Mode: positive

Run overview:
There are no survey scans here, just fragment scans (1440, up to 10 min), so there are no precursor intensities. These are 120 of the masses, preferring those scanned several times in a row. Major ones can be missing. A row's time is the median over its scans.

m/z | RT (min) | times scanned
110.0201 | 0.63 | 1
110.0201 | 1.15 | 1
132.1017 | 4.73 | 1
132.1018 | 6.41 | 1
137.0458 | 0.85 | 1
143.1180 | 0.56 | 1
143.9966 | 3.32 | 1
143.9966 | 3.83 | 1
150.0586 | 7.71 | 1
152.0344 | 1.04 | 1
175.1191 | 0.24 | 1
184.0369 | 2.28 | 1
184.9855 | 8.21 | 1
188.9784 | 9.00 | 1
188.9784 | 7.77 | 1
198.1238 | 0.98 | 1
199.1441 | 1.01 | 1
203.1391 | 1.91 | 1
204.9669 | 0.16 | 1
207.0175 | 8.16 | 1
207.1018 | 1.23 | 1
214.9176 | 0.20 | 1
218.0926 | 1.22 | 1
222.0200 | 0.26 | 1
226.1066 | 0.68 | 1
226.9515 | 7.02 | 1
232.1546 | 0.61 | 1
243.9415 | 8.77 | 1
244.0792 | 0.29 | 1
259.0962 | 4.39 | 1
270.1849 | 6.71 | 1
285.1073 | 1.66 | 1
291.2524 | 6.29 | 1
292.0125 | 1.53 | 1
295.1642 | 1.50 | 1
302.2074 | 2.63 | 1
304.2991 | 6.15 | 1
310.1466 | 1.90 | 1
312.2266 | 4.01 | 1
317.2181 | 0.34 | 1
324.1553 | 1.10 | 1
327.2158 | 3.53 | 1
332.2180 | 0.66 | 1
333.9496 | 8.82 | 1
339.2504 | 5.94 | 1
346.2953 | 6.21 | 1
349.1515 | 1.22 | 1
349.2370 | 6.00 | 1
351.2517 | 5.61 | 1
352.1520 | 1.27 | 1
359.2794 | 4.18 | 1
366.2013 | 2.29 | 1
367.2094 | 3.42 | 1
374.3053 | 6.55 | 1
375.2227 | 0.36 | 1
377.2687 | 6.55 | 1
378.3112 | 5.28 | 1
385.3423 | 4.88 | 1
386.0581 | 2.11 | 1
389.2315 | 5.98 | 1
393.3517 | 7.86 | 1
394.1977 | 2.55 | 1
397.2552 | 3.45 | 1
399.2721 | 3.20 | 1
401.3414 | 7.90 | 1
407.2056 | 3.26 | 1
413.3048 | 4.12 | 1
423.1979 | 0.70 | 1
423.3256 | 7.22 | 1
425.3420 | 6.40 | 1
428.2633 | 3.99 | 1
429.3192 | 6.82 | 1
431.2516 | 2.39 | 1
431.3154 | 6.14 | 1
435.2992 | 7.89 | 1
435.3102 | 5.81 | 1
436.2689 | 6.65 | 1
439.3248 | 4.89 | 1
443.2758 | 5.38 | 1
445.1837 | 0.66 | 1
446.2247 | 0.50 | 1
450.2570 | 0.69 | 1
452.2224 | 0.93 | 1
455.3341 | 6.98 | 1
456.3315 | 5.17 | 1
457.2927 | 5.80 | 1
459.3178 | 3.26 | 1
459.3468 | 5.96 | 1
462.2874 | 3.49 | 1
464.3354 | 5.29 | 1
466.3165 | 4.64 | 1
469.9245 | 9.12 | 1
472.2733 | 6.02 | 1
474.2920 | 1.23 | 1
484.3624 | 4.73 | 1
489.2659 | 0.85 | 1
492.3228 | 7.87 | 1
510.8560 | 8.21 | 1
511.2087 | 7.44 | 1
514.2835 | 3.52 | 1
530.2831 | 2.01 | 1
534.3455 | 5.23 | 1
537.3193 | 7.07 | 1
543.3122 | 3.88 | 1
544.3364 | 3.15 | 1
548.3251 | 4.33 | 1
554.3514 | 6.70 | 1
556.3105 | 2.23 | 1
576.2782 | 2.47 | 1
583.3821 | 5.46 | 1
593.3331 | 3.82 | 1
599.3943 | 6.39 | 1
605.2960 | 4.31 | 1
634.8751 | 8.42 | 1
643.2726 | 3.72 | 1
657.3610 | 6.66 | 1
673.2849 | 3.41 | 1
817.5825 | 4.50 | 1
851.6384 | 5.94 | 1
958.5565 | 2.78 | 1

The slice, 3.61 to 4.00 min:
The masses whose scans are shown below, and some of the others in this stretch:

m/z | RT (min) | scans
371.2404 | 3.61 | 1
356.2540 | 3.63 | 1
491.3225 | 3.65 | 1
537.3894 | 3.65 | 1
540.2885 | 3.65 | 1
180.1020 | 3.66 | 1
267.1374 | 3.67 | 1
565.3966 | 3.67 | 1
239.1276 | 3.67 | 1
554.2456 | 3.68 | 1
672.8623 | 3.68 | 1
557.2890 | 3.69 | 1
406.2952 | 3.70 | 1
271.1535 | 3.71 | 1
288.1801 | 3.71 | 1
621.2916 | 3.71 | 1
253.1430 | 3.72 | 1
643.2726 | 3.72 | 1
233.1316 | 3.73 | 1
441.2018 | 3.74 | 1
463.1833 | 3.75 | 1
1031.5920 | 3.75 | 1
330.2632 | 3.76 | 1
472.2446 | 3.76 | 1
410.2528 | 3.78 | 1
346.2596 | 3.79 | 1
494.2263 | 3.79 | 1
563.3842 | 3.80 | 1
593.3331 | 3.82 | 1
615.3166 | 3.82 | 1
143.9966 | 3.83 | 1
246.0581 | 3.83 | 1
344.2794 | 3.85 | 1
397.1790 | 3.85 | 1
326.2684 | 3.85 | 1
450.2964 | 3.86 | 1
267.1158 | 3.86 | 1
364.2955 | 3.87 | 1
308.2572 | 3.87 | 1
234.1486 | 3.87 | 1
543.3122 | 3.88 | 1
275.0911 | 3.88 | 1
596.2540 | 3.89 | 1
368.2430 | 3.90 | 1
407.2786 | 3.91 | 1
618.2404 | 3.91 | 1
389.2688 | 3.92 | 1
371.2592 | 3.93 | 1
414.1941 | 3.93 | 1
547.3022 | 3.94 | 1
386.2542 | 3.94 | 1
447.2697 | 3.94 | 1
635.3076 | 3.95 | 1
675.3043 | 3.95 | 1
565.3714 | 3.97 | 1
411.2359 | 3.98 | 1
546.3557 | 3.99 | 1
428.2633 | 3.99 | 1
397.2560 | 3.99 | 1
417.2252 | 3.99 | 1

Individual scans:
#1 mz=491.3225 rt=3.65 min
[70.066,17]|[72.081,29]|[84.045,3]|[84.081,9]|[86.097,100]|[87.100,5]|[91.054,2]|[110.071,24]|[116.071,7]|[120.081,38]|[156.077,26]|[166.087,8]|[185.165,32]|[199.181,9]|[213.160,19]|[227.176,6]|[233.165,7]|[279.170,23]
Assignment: Tentatively CC(C)CC(N)C(=O)NC(CC(C)C)C(=O)NC(C(=O)NC(Cc1ccccc1)C(=O)O)C(C)C or a related isomer (C26H42N4O5, [M+H]+). Confidence 0.53. Class: Polypeptides.
Fragment ions: 279.170: C15H23N2O3+ | 233.165: C14H21N2O+ | 227.176: C12H23N2O2+ | 213.160: C11H21N2O2+ | 199.181: C11H23N2O+ | 185.165: C10H21N2O+ | 166.087: C9H12NO2+ | 156.077: C6H10N3O2+ | 120.081: C8H10N+ | 116.071: C5H10NO2+ | 110.071: C5H8N3+ | 86.097: C5H12N+ | 84.081: C5H10N+ | 72.081: C4H10N+ | 70.066: C4H8N+

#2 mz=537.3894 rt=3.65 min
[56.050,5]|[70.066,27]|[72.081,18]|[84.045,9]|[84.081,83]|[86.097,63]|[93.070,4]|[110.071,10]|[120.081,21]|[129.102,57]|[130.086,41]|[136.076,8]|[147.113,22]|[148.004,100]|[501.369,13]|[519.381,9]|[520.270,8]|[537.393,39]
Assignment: Likely Lys-CA, CC(CCC(=O)NC(CCCCN)C(=O)O)C1CCC2C3C(O)CC4CC(O)CCC4(C)C3CC(O)C12C or a close isomer (C30H52N2O6, [M+H]+). Confidence 0.78. Class: Steroids and steroid derivatives.
Structure candidates for C30H52N2O6 [M+H]+, most likely first: Lys-CA, CC(CCC(=O)NC(CCCCN)C(=O)O)C1CCC2C3C(O)CC4CC(O)CCC4(C)C3CC(O)C12C, p=30% | other, p=70%
Fragment ions: 537.393: C30H53N2O6+ precursor | 519.381: C30H51N2O5+ (loss of H2O) | 501.369: C30H49N2O4+ (loss of 2 H2O) | 147.113: C6H15N2O2+ | 136.076: C8H10NO+ | 130.086: C6H12NO2+ | 129.102: C6H13N2O+ | 120.081: C8H10N+ | 93.070: C7H9+ | 86.097: C5H12N+ | 84.081: C5H10N+ | 84.045: C4H6NO+ | 72.081: C4H10N+ | 70.066: C4H8N+ | 56.050: C3H6N+

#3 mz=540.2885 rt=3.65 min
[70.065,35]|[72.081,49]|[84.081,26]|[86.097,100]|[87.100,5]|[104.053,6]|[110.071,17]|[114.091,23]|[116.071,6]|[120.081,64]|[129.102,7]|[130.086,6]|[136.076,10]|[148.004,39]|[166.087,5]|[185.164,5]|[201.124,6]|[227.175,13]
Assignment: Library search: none. No formula scored well. Low-mass fragments fit 166.087 C9H12NO2+, 136.076 C8H10NO+, 120.081 C8H10N+, 116.071 C5H10NO2+, 110.071 C5H8N3+, 86.097 C5H12N+, 84.081 C5H10N+, 72.081 C4H10N+, 70.065 C4H8N+. Possible markers: 120.081 (phenylalanine immonium), 110.071 (histidine immonium), 86.097 (leucine or isoleucine immonium).

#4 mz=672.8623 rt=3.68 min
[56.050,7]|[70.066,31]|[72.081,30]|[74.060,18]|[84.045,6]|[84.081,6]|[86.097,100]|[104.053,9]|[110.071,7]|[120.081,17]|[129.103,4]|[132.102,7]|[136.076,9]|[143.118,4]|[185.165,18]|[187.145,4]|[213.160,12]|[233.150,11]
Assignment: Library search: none. No formula scored well. Low-mass fragments fit 132.102 C6H14NO2+, 120.081 C8H10N+, 86.097 C5H12N+, 84.081 C5H10N+, 84.045 C4H6NO+, 74.060 C3H8NO+, 72.081 C4H10N+, 70.066 C4H8N+, 56.050 C3H6N+. Possible markers: 120.081 (phenylalanine immonium), 86.097 (leucine or isoleucine immonium), 70.066 (proline immonium).

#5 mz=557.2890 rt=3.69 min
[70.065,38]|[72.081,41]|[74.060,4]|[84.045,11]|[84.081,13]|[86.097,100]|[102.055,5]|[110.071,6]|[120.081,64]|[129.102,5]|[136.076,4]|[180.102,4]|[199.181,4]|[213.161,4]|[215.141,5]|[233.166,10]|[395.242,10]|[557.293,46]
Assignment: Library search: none. No formula scored well. Low-mass fragments fit 129.102 C6H13N2O+, 120.081 C8H10N+, 110.071 C5H8N3+, 102.055 C4H8NO2+, 86.097 C5H12N+, 84.081 C5H10N+, 84.045 C4H6NO+, 72.081 C4H10N+, 70.065 C4H8N+. Possible markers: 120.081 (phenylalanine immonium), 70.065 (proline immonium).

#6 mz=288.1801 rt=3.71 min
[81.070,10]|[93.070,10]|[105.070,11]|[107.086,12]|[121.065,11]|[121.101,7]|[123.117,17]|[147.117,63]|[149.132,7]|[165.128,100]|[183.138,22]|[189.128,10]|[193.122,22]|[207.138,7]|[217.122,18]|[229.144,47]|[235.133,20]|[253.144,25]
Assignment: Ion C14H26NO5+, likely [M+NH4]+ of C14H22O5; structure open. Confidence 0.99.
Fragment ions: 253.144: C14H21O4+ (loss of H2O + NH3) | 235.133: C14H19O3+ (loss of 2 H2O + NH3) | 229.144: C12H21O4+ (loss of C2H5NO) | 217.122: C14H17O2+ | 207.138: C13H19O2+ | 193.122: C12H17O2+ | 189.128: C13H17O+ | 183.138: C11H19O2+ (loss of C3H7NO3) | 165.128: C11H17O+ (loss of C3H9NO4) | 149.132: C11H17+ (loss of C3H9NO5) | 147.117: C11H15+ | 123.117: C9H15+ (loss of C5H11NO5) | 121.101: C9H13+ (loss of C5H13NO5) | 121.065: C8H9O+ | 107.086: C8H11+ (loss of C6H15NO5) | 105.070: C8H9+ | 93.070: C7H9+ (loss of C7H17NO5) | 81.070: C6H9+

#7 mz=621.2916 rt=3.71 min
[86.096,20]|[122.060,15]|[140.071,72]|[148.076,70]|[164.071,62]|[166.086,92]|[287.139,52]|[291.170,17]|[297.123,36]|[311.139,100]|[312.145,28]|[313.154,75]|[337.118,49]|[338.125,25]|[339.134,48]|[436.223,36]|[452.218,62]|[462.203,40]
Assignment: Ion C33H41N4O8+, likely [M+H]+ of C33H40N4O8; structure open. Confidence 0.98. Class: Tetrapyrroles and derivatives.
Fragment ions: 462.203: C26H28N3O5+ (loss of C7H13NO3) | 452.218: C25H30N3O5+ (loss of C8H11NO3) | 436.223: C25H30N3O4+ (loss of C8H11NO4) | 339.134: C19H19N2O4+ | 338.125: C16H20NO7+ | 337.118: C19H17N2O4+ | 313.154: C18H21N2O3+ | 311.139: C18H19N2O3+ | 297.123: C17H17N2O3+ | 291.170: C16H23N2O3+ | 287.139: C16H19N2O3+ | 166.086: C9H12NO2+ | 164.071: C9H10NO2+ | 148.076: C9H10NO+ | 140.071: C7H10NO2+ | 122.060: C7H8NO+ | 86.096: C5H12N+

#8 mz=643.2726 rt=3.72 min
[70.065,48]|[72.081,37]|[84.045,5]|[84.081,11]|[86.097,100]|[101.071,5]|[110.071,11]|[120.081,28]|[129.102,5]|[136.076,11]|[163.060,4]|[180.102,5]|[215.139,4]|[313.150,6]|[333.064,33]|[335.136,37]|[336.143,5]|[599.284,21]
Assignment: Appears at about the same time as scan 7, and the two masses fit one molecule, C33H40N4O8, as [M+H]+ there and [M+Na]+ here. That would make the ion C33H40N4NaO8+.
Fragment ions: 599.284: C32H40N4NaO6+ (loss of CO2) | 313.150: C13H21N4O5+ | 215.139: C10H19N2O3+ | 180.102: C10H14NO2+ | 136.076: C8H10NO+ | 129.102: C6H13N2O+ | 120.081: C8H10N+ | 110.071: C5H8N3+ | 101.071: C4H9N2O+ | 86.097: C5H12N+ | 84.081: C5H10N+ | 84.045: C4H6NO+ | 72.081: C4H10N+ | 70.065: C4H8N+

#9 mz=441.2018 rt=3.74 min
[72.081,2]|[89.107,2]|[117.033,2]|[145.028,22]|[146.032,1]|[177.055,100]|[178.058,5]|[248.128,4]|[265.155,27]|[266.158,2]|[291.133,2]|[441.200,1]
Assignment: [M+H]+, C24H28N2O6, COc1cc(C=CC(=O)NCCCCNC(=O)C=Cc2ccc(O)c(OC)c2)ccc1O, Diferuloyl putrescine [level 2]. Belongs to Benzenoids / Phenols.
Fragment ions: 441.200: C24H29N2O6+ precursor | 291.133: C15H19N2O4+ (*C(=O)NCCCCNC(=O)C=Cc1ccc(O)c(OC)c1) | 265.155: C14H21N2O3+ (*NCCCCNC(=O)C=Cc1ccc(O)c(OC)c1) | 248.128: C14H18NO3+ (*CCCCNC(=O)C=Cc1ccc(O)c(OC)c1) | 177.055: C10H9O3+ feruloyl acylium | 145.028: C9H5O2+ | 117.033: C8H5O+

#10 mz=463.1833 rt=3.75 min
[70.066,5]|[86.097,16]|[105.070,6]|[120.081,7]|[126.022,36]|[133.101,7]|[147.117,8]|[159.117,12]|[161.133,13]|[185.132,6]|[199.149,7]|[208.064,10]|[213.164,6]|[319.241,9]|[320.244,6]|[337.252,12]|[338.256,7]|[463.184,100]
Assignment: Comes out with scan 9, and together they fit one molecule, C24H28N2O6, as [M+H]+ there and [M+Na]+ here. [M+Na]+ of C24H28N2O6; best candidate, uncertain: Diferuloyl putrescine, COc1cc(C=CC(=O)NCCCCNC(=O)C=Cc2ccc(O)c(OC)c2)ccc1O. This ion alone may not settle the call. Confidence 0.56.
Fragment ions: 463.184: C24H28N2NaO6+ precursor | 213.164: C16H21+ | 208.064: C13H8N2O+• | 199.149: C15H19+ | 185.132: C14H17+ | 161.133: C12H17+ | 159.117: C12H15+ | 147.117: C11H15+ | 133.101: C10H13+ | 120.081: C8H10N+ | 105.070: C8H9+ | 86.097: C5H12N+ | 70.066: C4H8N+

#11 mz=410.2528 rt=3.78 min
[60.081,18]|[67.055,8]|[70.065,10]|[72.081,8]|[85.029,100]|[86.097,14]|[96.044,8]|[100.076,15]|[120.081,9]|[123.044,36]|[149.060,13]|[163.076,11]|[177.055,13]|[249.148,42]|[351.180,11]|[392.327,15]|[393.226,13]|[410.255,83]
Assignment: [M+H]+ of CAR 15:4;O2, C22H35NO6 (rule-based lipid annotation).
Fragment ions: 410.255: C22H36NO6+ precursor | 393.226: C22H33O6+ (loss of NH3) | 351.180: C19H27O6+ (loss of C3H9N) | 249.148: C15H21O3+ (loss of C7H15NO3) | 177.055: C10H9O3+ | 163.076: C10H11O2+ | 149.060: C9H9O2+ | 123.044: C7H7O2+ | 120.081: C8H10N+ | 100.076: C5H10NO+ | 96.044: C5H6NO+ | 86.097: C5H12N+ | 85.029: C4H5O2+ | 72.081: C4H10N+ | 70.065: C4H8N+ | 67.055: C5H7+ | 60.081: C3H10N+

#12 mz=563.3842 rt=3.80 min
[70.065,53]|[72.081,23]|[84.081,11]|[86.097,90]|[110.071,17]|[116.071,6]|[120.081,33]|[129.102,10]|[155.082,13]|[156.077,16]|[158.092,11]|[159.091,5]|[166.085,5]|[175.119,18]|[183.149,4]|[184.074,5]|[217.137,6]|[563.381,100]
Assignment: Tentative composition C30H51N4O6+. Confidence 0.69.
Fragment ions: 563.381: C30H51N4O6+ precursor | 183.149: C10H19N2O+ | 175.119: C6H15N4O2+ | 159.091: C10H11N2+ | 158.092: C6H12N3O2+ | 156.077: C6H10N3O2+ | 155.082: C7H11N2O2+ | 129.102: C6H13N2O+ | 120.081: C8H10N+ | 116.071: C5H10NO2+ | 110.071: C5H8N3+ | 86.097: C5H12N+ | 84.081: C5H10N+ | 72.081: C4H10N+ | 70.065: C4H8N+

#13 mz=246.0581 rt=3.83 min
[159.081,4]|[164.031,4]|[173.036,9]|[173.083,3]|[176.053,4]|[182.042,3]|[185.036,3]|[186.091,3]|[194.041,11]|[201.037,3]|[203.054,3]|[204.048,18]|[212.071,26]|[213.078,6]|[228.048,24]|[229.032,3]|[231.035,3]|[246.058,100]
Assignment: Ion C13H12NO2S+, likely [M+H]+ of C13H11NO2S; structure open. Confidence 0.96.
Fragment ions: 246.058: C13H12NO2S+ precursor | 229.032: C13H9O2S+ (loss of NH3) | 228.048: C13H10NOS+ (loss of H2O) | 213.078: C13H11NO2+• | 212.071: C13H10NO2+ (loss of H2S) | 204.048: C11H10NOS+ (loss of C2H2O) | 201.037: C12H9OS+ (loss of CH3NO) | 186.091: C12H12NO+ (loss of COS) | 176.053: C10H10NS+ (loss of C3H2O2) | 173.083: C11H11NO+• | 159.081: C11H11O+ (loss of C2HNOS)

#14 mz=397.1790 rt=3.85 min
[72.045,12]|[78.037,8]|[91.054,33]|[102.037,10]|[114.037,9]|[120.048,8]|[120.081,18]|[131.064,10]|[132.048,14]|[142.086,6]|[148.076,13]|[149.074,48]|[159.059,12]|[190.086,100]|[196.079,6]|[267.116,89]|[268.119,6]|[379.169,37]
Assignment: Ion C19H29N2O5S+, likely [M+H]+ of C19H28N2O5S; structure open. Confidence 0.98.
Structure candidates for C19H28N2O5S [M+H]+, most likely first: CC(C)(CO)C(O)C(=O)NCCC(=O)NCCSC(=O)Cc1ccccc1 (in silico), p=24% | other, p=76%
Fragment ions: 379.169: C19H27N2O4S+ (loss of H2O) | 267.116: C13H19N2O2S+ (loss of C6H10O3) | 196.079: C10H14NOS+ | 190.086: C11H12NO2+ | 159.059: C6H11N2OS+ | 149.074: C5H13N2OS+ | 148.076: C9H10NO+ | 142.086: C7H12NO2+ | 132.048: C5H10NOS+ | 131.064: C5H11N2S+ | 120.081: C8H10N+ | 120.048: C4H10NOS+ | 114.037: C5H8NS+ | 102.037: C4H8NS+ | 91.054: C7H7+ | 78.037: C2H8NS+ | 72.045: C3H6NO+

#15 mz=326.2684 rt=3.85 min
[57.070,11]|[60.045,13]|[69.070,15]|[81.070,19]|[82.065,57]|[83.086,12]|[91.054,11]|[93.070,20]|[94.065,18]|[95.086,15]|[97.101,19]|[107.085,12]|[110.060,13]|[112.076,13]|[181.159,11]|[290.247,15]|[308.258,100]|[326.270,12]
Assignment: Tentatively the lipid SPB 19:3;O3 (C19H35NO3, [M+H]+). Confidence 0.74.
Fragment ions: 326.270: C19H36NO3+ precursor | 308.258: C19H34NO2+ (loss of H2O) | 290.247: C19H32NO+ (loss of 2 H2O) | 181.159: C12H21O+ (loss of C7H15NO2) | 112.076: C6H10NO+ | 110.060: C6H8NO+ | 107.085: C8H11+ | 97.101: C7H13+ | 95.086: C7H11+ | 94.065: C6H8N+ | 93.070: C7H9+ | 91.054: C7H7+ | 83.086: C6H11+ | 82.065: C5H8N+ | 81.070: C6H9+ | 69.070: C5H9+ | 60.045: C2H6NO+ | 57.070: C4H9+

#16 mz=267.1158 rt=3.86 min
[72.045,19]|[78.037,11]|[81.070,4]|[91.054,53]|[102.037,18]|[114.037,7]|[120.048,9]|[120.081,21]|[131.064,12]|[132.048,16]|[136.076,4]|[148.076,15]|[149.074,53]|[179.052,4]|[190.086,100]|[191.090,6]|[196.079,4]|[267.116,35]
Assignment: [M+H]+ of C13H18N2O2S; best candidate, uncertain: 3-[(2-phenylacetyl)amino]-N-(2-sulfanylethyl)propanamide, O=C(CCNC(=O)Cc1ccccc1)NCCS. Confidence 0.65.
Structure candidates for C13H18N2O2S [M+H]+, most likely first: 3-[(2-phenylacetyl)amino]-N-(2-sulfanylethyl)propanamide, O=C(CCNC(=O)Cc1ccccc1)NCCS, p=65% | other, p=35%
Fragment ions: 267.116: C13H19N2O2S+ precursor | 196.079: C10H14NOS+ (loss of C3H5NO) | 190.086: C11H12NO2+ (loss of C2H7NS) | 149.074: C5H13N2OS+ (loss of C8H6O) | 148.076: C9H10NO+ (loss of C4H9NOS) | 136.076: C8H10NO+ (loss of C5H9NOS) | 132.048: C5H10NOS+ (loss of C8H9NO) | 131.064: C5H11N2S+ (loss of C8H8O2) | 120.081: C8H10N+ (loss of C5H9NO2S) | 120.048: C4H10NOS+ (loss of C9H9NO) | 114.037: C5H8NS+ (loss of C8H11NO2) | 102.037: C4H8NS+ (loss of C9H11NO2) | 91.054: C7H7+ (loss of C6H12N2O2S) | 78.037: C2H8NS+ (loss of C11H11NO2) | 72.045: C3H6NO+ (loss of C10H13NOS)

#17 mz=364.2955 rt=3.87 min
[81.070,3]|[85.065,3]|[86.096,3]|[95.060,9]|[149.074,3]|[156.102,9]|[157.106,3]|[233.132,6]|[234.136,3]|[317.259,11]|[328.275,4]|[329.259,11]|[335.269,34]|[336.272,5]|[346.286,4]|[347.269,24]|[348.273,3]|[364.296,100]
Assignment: Ion formula C21H38N3O2+; adduct and structure open. Confidence 0.99.
Fragment ions: 364.296: C21H38N3O2+ precursor | 347.269: C21H35N2O2+ (loss of NH3) | 346.286: C21H36N3O+ (loss of H2O) | 335.269: C20H35N2O2+ (loss of CH3N) | 329.259: C21H33N2O+ (loss of H2O + NH3) | 328.275: C21H34N3+ (loss of 2 H2O) | 317.259: C20H33N2O+ (loss of CH5NO) | 156.102: C8H14NO2+ | 95.060: C5H7N2+ | 86.096: C5H12N+ | 85.065: C5H9O+ | 81.070: C6H9+

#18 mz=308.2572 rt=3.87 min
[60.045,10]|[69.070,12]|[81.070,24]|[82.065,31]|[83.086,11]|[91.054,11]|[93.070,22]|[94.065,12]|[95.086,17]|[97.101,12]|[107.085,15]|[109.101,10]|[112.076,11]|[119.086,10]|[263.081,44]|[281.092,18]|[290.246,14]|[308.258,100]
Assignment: Appears at about the same time as scan 15, and the two masses fit one molecule, C19H35NO3, as [M+H]+ there and [M+H-H2O]+ here. So this ion is probably C19H34NO2+.
Fragment ions: 308.258: C19H34NO2+ precursor | 290.246: C19H32NO+ (loss of H2O) | 119.086: C9H11+ (loss of C10H23NO2) | 109.101: C8H13+ (loss of C11H21NO2) | 107.085: C8H11+ | 97.101: C7H13+ | 95.086: C7H11+ | 93.070: C7H9+ | 91.054: C7H7+ | 83.086: C6H11+ | 81.070: C6H9+ | 69.070: C5H9+

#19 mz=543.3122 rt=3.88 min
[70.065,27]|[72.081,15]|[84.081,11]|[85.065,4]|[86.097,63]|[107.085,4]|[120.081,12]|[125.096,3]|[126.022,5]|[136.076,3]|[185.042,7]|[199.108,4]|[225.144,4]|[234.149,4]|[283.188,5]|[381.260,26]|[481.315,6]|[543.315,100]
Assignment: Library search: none. No formula scored well. Mass differences fit C6H10O5 to 381.260. Low-mass fragments fit 136.076 C8H10NO+, 125.096 C8H13O+, 120.081 C8H10N+, 107.085 C8H11+, 86.097 C5H12N+, 85.065 C5H9O+, 84.081 C5H10N+, 72.081 C4H10N+, 70.065 C4H8N+. Possible markers: 120.081 (phenylalanine immonium), 86.097 (leucine or isoleucine immonium), 84.081 (lysine or pipecolate immonium).

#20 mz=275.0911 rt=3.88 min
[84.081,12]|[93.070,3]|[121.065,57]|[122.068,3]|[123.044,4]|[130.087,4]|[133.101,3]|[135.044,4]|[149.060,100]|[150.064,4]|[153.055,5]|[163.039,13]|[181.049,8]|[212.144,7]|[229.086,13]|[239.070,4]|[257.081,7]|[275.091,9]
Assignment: C15H15O5+ fits the precursor's mass; [M+H]+ of C15H14O5. Structure not assigned.
Fragment ions: 275.091: C15H15O5+ precursor | 257.081: C15H13O4+ (loss of H2O) | 229.086: C14H13O3+ (loss of CH2O2) | 181.049: C9H9O4+ (loss of C6H6O) | 163.039: C9H7O3+ (loss of C6H8O2) | 153.055: C8H9O3+ (loss of C7H6O2) | 149.060: C9H9O2+ (loss of C6H6O3) | 135.044: C8H7O2+ (loss of C7H8O3) | 121.065: C8H9O+ (loss of C7H6O4)

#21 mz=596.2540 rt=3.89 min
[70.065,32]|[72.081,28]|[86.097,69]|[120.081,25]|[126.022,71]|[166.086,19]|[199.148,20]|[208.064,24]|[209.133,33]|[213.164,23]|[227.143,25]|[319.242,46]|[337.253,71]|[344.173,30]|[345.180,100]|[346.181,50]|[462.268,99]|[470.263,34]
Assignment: Tentatively 3-Sulfocholyltaurine, CC(CCC(=O)NCCS(=O)(=O)O)C1CCC2C3C(O)CC4CC(OS(=O)(=O)O)CCC4(C)C3CC(O)C12C or a related isomer (C26H45NO10S2, [M+H]+). Confidence 0.52. Class: Steroids and steroid derivatives.
Fragment ions: 462.268: C22H40NO9+ (loss of C4H6OS2) | 337.253: C24H33O+ | 319.242: C24H31+ | 227.143: C16H19O+ | 213.164: C16H21+ | 209.133: C16H17+ | 208.064: C7H14NO4S+ | 199.148: C15H19+ | 166.086: C9H12NO2+ | 126.022: C2H8NO3S+ | 120.081: C8H10N+ | 86.097: C5H12N+ | 72.081: C4H10N+ | 70.065: C4H8N+

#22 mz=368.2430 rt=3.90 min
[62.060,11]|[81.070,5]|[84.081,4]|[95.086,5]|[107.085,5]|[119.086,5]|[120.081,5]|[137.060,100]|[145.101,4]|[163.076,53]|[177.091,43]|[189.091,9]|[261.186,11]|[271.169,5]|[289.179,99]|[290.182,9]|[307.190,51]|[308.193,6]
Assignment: Tentative composition C20H34NO5+. This ion alone may not settle the call. Confidence 0.61.
Fragment ions: 307.190: C18H27O4+ (loss of C2H7NO) | 289.179: C18H25O3+ | 271.169: C18H23O2+ | 261.186: C17H25O2+ (loss of C3H9NO3) | 189.091: C12H13O2+ | 177.091: C11H13O2+ (loss of C9H21NO3) | 163.076: C10H11O2+ | 137.060: C8H9O2+ | 120.081: C8H10N+ | 119.086: C9H11+ | 107.085: C8H11+ | 95.086: C7H11+ | 84.081: C5H10N+ | 81.070: C6H9+ | 62.060: C2H8NO+

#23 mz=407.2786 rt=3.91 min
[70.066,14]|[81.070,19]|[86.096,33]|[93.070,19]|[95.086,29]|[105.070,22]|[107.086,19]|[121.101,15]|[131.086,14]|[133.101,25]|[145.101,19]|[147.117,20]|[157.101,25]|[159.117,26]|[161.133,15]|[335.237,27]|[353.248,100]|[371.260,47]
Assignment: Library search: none. No formula scored well. Mass differences fit 3 H2O to 353.248. Low-mass fragments fit 161.133 C12H17+, 159.117 C12H15+, 157.101 C12H13+, 147.117 C11H15+, 145.101 C11H13+, 133.101 C10H13+, 131.086 C10H11+, 121.101 C9H13+, 107.086 C8H11+, 105.070 C8H9+, 95.086 C7H11+, 93.070 C7H9+, 86.096 C5H12N+, 81.070 C6H9+, 70.066 C4H8N+. Possible markers: 86.096 (leucine or isoleucine immonium).

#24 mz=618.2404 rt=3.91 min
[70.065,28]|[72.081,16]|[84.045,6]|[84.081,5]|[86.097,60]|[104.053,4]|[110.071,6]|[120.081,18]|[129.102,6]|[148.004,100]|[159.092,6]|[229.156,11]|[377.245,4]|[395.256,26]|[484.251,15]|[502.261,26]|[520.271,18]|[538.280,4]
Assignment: Ion C26H45NNaO10S2+, likely [M+Na]+ of C26H45NO10S2; structure open. Confidence 0.96. Class: Steroids and steroid derivatives.
Structure candidates for C26H45NO10S2 [M+Na]+, most likely first: CC(CCC(=O)NCCS(=O)(=O)O)C1CCC2C3C(OS(=O)(=O)O)CC4CC(O)CCC4(C)C3CC(O)C12C, p=10% | 3-Sulfocholyltaurine, CC(CCC(=O)NCCS(=O)(=O)O)C1CCC2C3C(O)CC4CC(OS(=O)(=O)O)CCC4(C)C3CC(O)C12C, p=9% | CC(CCC(=O)NCCS(=O)(=O)O)C1CCC2C3C(OS(=O)(=O)O)C(O)C4CC(O)CCC4(C)C3CCC12C, p=6% | other, p=75%
Fragment ions: 520.271: C26H43NNaO6S+ (loss of H2O4S) | 229.156: C14H22NaO+ | 120.081: C8H10N+ | 86.097: C5H12N+ | 84.081: C5H10N+ | 84.045: C4H6NO+ | 72.081: C4H10N+ | 70.065: C4H8N+

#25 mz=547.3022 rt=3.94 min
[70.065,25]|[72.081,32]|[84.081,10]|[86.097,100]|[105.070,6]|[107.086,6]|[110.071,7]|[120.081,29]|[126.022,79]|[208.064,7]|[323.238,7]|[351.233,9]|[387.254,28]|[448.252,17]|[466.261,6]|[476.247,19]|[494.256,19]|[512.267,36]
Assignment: Ion C26H47N2O8S+, likely [M+NH4]+ of C26H43NO8S; structure open. Confidence 0.80.
Fragment ions: 512.267: C26H42NO7S+ (loss of H2O + NH3) | 494.256: C26H40NO6S+ (loss of 2 H2O + NH3) | 476.247: C26H38NO5S+ | 466.261: C25H40NO5S+ | 448.252: C25H38NO4S+ | 387.254: C24H35O4+ | 208.064: C7H14NO4S+ | 126.022: C2H8NO3S+ | 120.081: C8H10N+ | 107.086: C8H11+ | 105.070: C8H9+ | 86.097: C5H12N+ | 84.081: C5H10N+ | 72.081: C4H10N+ | 70.065: C4H8N+

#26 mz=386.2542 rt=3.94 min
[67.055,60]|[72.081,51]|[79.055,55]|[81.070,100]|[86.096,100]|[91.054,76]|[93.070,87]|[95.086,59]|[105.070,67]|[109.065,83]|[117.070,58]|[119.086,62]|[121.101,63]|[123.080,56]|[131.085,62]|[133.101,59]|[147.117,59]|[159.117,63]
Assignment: Ion formula C20H36NO6+; adduct and structure open. Confidence 0.99.
Fragment ions: 159.117: C12H15+ | 147.117: C11H15+ | 133.101: C10H13+ | 131.085: C10H11+ | 123.080: C8H11O+ | 121.101: C9H13+ | 119.086: C9H11+ | 117.070: C9H9+ | 109.065: C7H9O+ | 105.070: C8H9+ | 95.086: C7H11+ | 93.070: C7H9+ | 91.054: C7H7+ | 81.070: C6H9+ | 79.055: C6H7+ | 67.055: C5H7+

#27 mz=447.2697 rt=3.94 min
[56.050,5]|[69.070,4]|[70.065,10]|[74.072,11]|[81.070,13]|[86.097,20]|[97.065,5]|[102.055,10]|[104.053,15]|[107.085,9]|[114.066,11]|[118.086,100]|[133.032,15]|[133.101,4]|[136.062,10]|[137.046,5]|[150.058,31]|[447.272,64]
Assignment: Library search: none. No formula scored well. Low-mass fragments fit 118.086 C5H12NO2+, 114.066 C4H8N3O+, 107.085 C8H11+, 102.055 C4H8NO2+, 86.097 C5H12N+, 81.070 C6H9+, 74.072 C2H8N3+, 70.065 C4H8N+. Possible markers: 86.097 (leucine or isoleucine immonium).

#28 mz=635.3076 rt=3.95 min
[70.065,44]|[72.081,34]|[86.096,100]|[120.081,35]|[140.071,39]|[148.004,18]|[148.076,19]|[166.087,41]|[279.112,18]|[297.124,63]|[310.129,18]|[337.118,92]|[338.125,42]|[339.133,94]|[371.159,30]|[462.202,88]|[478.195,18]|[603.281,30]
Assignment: Ion C34H43N4O8+, likely [M+H]+ of C34H42N4O8; structure open. Confidence 0.91.
Structure candidates for C34H42N4O8 [M+H]+, most likely first: CCC1=C(C)C(Cc2[nH]c(C3c4[nH]c(CC5NC(=O)C(C)=C5CCO)c(C)c4C(=O)C3C(=O)OC)c(CCC(=O)O)c2C)NC1=O (in silico), p=12% | other, p=88%
Fragment ions: 603.281: C33H39N4O7+ (loss of CH4O) | 478.195: C26H28N3O6+ (loss of C8H15NO2) | 462.202: C26H28N3O5+ (loss of C8H15NO3) | 371.159: C20H23N2O5+ | 339.133: C19H19N2O4+ | 337.118: C19H17N2O4+ | 310.129: C15H20NO6+ | 297.124: C17H17N2O3+ | 279.112: C17H15N2O2+ | 166.087: C9H12NO2+ | 148.076: C9H10NO+ | 140.071: C7H10NO2+ | 120.081: C8H10N+ | 86.096: C5H12N+ | 72.081: C4H10N+ | 70.065: C4H8N+

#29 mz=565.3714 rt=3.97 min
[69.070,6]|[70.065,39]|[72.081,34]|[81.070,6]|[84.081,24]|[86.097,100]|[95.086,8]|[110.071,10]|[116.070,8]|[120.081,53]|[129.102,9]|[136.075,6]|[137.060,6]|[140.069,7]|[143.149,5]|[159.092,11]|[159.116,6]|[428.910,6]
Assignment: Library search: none. No formula scored well. Low-mass fragments fit 159.116 C12H15+, 159.092 C10H11N2+, 120.081 C8H10N+, 116.070 C5H10NO2+, 110.071 C5H8N3+, 95.086 C7H11+, 86.097 C5H12N+, 84.081 C5H10N+, 81.070 C6H9+, 72.081 C4H10N+, 70.065 C4H8N+, 69.070 C5H9+. Possible markers: 120.081 (phenylalanine immonium), 86.097 (leucine or isoleucine immonium), 84.081 (lysine or pipecolate immonium).

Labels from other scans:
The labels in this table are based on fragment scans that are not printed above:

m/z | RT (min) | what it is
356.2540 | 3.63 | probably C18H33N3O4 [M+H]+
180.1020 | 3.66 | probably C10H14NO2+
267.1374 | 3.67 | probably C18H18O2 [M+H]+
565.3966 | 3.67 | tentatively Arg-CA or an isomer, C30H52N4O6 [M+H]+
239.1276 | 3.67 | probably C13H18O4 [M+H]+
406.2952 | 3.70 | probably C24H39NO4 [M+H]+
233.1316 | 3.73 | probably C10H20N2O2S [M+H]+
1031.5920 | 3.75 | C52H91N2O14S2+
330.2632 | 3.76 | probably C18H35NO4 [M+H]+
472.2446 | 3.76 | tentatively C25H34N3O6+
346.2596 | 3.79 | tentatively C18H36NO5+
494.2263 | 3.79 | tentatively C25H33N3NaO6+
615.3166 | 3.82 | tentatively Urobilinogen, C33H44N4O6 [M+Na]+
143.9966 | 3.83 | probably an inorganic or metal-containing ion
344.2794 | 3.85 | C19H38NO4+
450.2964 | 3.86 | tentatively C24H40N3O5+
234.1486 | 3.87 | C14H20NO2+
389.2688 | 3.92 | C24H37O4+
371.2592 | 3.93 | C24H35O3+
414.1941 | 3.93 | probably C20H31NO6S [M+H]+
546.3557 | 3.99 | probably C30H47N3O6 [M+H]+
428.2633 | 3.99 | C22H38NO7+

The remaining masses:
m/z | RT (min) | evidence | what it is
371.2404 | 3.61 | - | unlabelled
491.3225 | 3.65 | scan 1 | tentatively CC(C)CC(N)C(=O)NC(CC(C)C)C(=O)NC(C(=O)NC(Cc1ccccc1)C(=O)O)C(C)C or an isomer, C26H42N4O5 [M+H]+
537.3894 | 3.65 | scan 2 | likely Lys-CA or an isomer, C30H52N2O6 [M+H]+
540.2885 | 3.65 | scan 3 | unlabelled
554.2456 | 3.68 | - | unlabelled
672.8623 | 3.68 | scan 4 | unlabelled
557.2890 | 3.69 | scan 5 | unlabelled
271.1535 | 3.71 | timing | probably [M+H]+ of the molecule that gives 288.1801 (C14H22O5)
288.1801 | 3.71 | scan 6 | probably C14H22O5 [M+NH4]+
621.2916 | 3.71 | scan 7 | probably C33H40N4O8 [M+H]+
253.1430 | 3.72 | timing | probably [M+H-H2O]+ of the molecule that gives 288.1801 (C14H22O5)
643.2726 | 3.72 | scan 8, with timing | probably [M+Na]+ of the molecule that gives 621.2916 (C33H40N4O8)
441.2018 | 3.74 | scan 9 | putatively Diferuloyl putrescine, C24H28N2O6 [M+H]+
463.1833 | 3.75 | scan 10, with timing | probably [M+Na]+ of the molecule that gives 441.2018 (putatively Diferuloyl putrescine)
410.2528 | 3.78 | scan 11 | CAR 15:4;O2, C22H35NO6 [M+H]+
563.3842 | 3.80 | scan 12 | tentatively C30H51N4O6+
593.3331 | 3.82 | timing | probably [M+H]+ of the molecule that gives 615.3166 (tentatively Urobilinogen)
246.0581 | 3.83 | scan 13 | probably C13H11NO2S [M+H]+
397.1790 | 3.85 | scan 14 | probably C19H28N2O5S [M+H]+
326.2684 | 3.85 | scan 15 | tentatively SPB 19:3;O3, C19H35NO3 [M+H]+
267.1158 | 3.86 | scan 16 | tentatively 3-[(2-phenylacetyl)amino]-N-(2-sulfanylethyl)propanamide, C13H18N2O2S [M+H]+
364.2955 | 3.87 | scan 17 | C21H38N3O2+
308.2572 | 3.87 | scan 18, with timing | probably [M+H-H2O]+ of the molecule that gives 326.2684 (tentatively SPB 19:3;O3)
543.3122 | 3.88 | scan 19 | unlabelled
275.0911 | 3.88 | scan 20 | probably C15H14O5 [M+H]+
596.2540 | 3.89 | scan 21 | tentatively 3-Sulfocholyltaurine or an isomer, C26H45NO10S2 [M+H]+
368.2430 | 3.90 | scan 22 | tentatively C20H34NO5+
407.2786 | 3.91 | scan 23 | unlabelled
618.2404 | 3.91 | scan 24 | probably C26H45NO10S2 [M+Na]+
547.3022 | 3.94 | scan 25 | probably C26H43NO8S [M+NH4]+
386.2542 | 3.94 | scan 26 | C20H36NO6+
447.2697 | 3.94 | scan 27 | unlabelled
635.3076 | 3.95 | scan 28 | probably C34H42N4O8 [M+H]+
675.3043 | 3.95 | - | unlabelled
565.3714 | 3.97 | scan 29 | unlabelled
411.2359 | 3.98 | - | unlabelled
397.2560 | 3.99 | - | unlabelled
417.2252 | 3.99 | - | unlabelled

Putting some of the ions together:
- At 3.71 min, 3 masses probably come from one molecule, C14H22O5: 288.1801 [M+NH4]+, 271.1535 [M+H]+ and 253.1430 [M+H-H2O]+.
- At 3.71 min, 2 masses probably come from one molecule, C33H40N4O8: 621.2916 [M+H]+ and 643.2726 [M+Na]+.
- At 3.74 min, 2 masses probably come from one molecule, putatively Diferuloyl putrescine (C24H28N2O6): 441.2018 [M+H]+ and 463.1833 [M+Na]+.
- At 3.82 min, 2 masses probably come from one molecule, tentatively Urobilinogen (C33H44N4O6): 615.3166 [M+Na]+ and 593.3331 [M+H]+.
- At 3.85 min, 2 masses probably come from one molecule, tentatively SPB 19:3;O3 (C19H35NO3): 326.2684 [M+H]+ and 308.2572 [M+H-H2O]+.